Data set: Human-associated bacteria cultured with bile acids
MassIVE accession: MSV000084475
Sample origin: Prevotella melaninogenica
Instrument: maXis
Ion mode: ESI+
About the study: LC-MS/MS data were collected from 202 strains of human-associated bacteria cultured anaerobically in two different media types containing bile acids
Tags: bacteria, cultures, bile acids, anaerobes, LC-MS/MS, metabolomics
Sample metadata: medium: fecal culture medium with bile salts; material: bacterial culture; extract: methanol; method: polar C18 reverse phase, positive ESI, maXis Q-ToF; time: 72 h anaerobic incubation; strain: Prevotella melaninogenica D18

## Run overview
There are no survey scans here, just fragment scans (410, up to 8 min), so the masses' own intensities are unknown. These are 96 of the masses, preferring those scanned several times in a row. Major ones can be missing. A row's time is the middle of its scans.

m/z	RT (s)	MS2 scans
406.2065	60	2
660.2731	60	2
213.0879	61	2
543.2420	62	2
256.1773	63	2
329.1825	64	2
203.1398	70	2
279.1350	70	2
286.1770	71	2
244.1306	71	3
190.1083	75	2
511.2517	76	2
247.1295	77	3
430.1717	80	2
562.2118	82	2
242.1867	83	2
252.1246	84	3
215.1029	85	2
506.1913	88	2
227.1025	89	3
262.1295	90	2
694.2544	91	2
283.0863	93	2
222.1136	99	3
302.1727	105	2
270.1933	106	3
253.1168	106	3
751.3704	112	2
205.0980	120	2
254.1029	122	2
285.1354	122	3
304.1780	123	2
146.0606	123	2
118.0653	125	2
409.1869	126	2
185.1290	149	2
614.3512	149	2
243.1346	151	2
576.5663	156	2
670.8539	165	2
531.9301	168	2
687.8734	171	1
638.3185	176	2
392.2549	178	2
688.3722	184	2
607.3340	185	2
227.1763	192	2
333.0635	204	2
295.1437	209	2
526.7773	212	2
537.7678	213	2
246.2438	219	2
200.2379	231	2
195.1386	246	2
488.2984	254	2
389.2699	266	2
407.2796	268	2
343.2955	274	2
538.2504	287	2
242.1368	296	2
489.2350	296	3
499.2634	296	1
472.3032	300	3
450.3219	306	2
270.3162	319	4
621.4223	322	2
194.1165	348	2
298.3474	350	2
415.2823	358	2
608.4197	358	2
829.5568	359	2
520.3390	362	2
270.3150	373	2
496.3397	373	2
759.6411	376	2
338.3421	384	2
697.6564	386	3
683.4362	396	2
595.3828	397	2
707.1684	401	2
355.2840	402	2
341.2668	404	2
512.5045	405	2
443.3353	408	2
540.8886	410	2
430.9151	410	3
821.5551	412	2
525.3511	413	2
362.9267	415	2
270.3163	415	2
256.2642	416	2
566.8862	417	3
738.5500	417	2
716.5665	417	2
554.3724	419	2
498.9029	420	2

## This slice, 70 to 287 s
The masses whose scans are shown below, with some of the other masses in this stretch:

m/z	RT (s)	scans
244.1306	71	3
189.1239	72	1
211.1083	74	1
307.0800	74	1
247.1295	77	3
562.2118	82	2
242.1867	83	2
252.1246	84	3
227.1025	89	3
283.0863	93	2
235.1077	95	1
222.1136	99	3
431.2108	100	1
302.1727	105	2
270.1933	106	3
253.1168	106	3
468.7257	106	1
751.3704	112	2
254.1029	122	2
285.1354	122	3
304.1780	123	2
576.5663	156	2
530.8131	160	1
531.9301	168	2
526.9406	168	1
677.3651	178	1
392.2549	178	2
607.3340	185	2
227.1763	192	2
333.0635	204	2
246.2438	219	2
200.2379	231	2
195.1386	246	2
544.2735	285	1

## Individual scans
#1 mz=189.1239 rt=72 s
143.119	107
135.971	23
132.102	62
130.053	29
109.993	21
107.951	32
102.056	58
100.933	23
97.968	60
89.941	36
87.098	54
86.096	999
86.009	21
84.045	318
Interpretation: Ion C8H17N2O3+, likely [M+H]+ of C8H16N2O3; structure open. Class: Carboxylic acids and derivatives. This scan alone may not settle the call.
Peak formulas, by exact mass:
  143.119 C7H15N2O+ loss of CH2O2
  132.102 C6H14NO2+ loss of C2H3NO
  102.056 C4H8NO2+ loss of C4H9NO
  86.096 C5H12N+ loss of C3H5NO3
  84.045 C4H6NO+ loss of C4H11NO2

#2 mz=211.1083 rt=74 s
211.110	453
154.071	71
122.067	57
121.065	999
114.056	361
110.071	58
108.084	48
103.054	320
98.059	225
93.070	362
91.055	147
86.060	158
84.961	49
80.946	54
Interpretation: Ion C10H15N2O3+, likely [M+H]+ of C10H14N2O3; structure open. This scan alone may not settle the call.
Peak formulas, by exact mass:
  211.110 C10H15N2O3+ (precursor)
  121.065 C8H9O+ loss of C2H6N2O2
  114.056 C5H8NO2+ loss of C5H7NO
  103.054 C8H7+ loss of C2H8N2O3
  93.070 C7H9+ loss of C3H6N2O3
  91.055 C7H7+ loss of C3H8N2O3
  86.060 C4H8NO+ loss of C6H7NO2

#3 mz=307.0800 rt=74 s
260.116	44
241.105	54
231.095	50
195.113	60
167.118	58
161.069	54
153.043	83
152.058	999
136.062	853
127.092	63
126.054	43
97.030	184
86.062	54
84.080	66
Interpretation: Fragments with one fitting formula: 97.030 C5H5O2+, 84.080 C5H10N+.

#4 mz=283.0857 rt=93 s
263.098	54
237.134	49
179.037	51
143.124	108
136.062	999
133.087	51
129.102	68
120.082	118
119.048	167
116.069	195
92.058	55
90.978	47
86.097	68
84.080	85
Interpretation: Fragments with one fitting formula: 133.087 C6H13O3+, 120.082 C8H10N+, 86.097 C5H12N+, 84.080 C5H10N+.

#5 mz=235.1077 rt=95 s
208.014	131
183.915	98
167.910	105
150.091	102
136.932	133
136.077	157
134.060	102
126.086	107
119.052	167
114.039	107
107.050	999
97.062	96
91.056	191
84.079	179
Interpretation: [M+H]+ of C12H14N2O3; a weak lead is cyclo(L-Tyr-Ala), CC1NC(=O)C(Cc2ccc(O)cc2)NC1=O or something close to it. Class: Carboxylic acids and derivatives.
Structure candidates for C12H14N2O3 [M+H]+, most likely first:
  cyclo(L-Tyr-Ala), CC1NC(=O)C(Cc2ccc(O)cc2)NC1=O (0.40)
  CC1NC(=O)C(Cc2cccc(O)c2)NC1=O (in silico) (0.03)
  none of these (0.57)
Peak formulas, by exact mass:
  136.077 C8H10NO+ loss of C4H5NO2
  134.060 C8H8NO+ loss of C4H7NO2
  107.050 C7H7O+ loss of C5H8N2O2

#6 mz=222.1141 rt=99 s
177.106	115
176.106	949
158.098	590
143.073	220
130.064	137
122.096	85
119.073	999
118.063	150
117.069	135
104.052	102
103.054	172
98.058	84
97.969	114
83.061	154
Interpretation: [M+H]+ of C12H15NO3; best candidate, uncertain: 2-(2-oxopropylamino)-3-phenylpropanoic acid, CC(=O)CNC(Cc1ccccc1)C(=O)O. Class: Carboxylic acids and derivatives.
Structure candidates for C12H15NO3 [M+H]+, most likely first:
  2-(2-oxopropylamino)-3-phenylpropanoic acid, CC(=O)CNC(Cc1ccccc1)C(=O)O (0.59)
  none of these (0.41)
Peak formulas, by exact mass:
  158.098 C11H12N+ loss of CH2O2 + H2O
  143.073 C10H9N+•
  122.096 C8H12N+ loss of C4H4O3
  119.073 C8H9N+•
  103.054 C8H7+ loss of C4H9NO3

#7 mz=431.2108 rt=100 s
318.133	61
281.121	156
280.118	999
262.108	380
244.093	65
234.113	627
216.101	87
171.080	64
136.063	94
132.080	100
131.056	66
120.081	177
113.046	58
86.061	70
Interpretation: Fragments with one fitting formula: 120.081 C8H10N+, 86.061 C4H8NO+.

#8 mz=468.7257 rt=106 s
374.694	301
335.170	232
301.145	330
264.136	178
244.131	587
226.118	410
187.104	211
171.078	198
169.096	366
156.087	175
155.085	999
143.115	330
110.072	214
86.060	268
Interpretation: Fragments with one fitting formula: 86.060 C4H8NO+.

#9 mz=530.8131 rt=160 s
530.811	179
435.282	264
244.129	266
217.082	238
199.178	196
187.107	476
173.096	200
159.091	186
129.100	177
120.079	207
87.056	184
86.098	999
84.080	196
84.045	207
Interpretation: Fragments with one fitting formula: 87.056 C3H7N2O+, 86.098 C5H12N+, 84.045 C4H6NO+.

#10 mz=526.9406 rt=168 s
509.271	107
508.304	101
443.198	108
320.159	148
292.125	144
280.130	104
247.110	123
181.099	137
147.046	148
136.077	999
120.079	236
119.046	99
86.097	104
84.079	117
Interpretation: Fragments with one fitting formula: 136.077 C8H10NO+, 86.097 C5H12N+.

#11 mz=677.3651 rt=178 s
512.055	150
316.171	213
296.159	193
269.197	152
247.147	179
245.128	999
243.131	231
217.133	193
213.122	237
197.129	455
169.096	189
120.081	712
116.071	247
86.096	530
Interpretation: [M+H]+ of C36H48N6O7; a weak lead is CC(NC(=O)C(NC(=O)C(N)Cc1ccccc1)C(C)C)C(=O)N1CCCC1C(=O)NC(Cc1ccccc1)C(=O)N1CCCC1C(=O)O or something close to it.
Peak formulas, by exact mass:
  316.171 C22H22NO+
  296.159 C9H22N5O6+
  269.197 C13H25N4O2+
  243.131 C6H19N4O6+
  213.122 C8H15N5O2+•
  197.129 C10H17N2O2+
  169.096 C6H11N5O+•
  120.081 C8H10N+
  116.071 C5H10NO2+
  86.096 C5H12N+

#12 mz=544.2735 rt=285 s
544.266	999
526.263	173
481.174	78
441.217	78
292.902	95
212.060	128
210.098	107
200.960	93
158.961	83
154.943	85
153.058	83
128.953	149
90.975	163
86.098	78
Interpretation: Mass differences fit H2O to 526.263. Fragments with one fitting formula: 86.098 C5H12N+.

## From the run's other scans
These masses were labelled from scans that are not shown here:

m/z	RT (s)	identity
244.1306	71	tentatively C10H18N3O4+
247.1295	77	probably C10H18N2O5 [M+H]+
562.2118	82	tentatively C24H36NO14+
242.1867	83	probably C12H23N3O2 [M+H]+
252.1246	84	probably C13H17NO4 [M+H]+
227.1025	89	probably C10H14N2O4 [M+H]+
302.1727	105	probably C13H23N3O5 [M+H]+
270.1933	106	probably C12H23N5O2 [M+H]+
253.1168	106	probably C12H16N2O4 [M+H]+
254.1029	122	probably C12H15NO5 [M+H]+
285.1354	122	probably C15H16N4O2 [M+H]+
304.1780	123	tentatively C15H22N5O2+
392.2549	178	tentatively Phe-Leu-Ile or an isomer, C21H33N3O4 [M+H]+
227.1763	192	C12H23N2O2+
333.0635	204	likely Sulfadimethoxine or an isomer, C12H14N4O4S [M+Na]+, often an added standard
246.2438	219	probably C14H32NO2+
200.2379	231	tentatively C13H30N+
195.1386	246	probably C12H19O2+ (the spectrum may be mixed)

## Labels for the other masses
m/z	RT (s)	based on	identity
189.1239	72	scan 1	probably C8H16N2O3 [M+H]+
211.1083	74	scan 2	probably C10H14N2O3 [M+H]+
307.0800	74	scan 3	unknown
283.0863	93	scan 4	unknown
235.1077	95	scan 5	tentatively cyclo(L-Tyr-Ala) or an isomer, C12H14N2O3 [M+H]+
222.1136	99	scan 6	tentatively 2-(2-oxopropylamino)-3-phenylpropanoic acid, C12H15NO3 [M+H]+
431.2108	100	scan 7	unknown
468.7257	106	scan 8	unknown
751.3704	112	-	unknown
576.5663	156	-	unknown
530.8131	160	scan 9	unknown
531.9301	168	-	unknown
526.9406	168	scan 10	unknown
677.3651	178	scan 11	tentatively CC(NC(=O)C(NC(=O)C(N)Cc1ccccc1)C(C)C)C(=O)N1CCCC1C(=O)NC(Cc1ccccc1)C(=O)N1CCCC1C(=O)O or an isomer, C36H48N6O7 [M+H]+
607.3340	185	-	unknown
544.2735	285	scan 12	unknown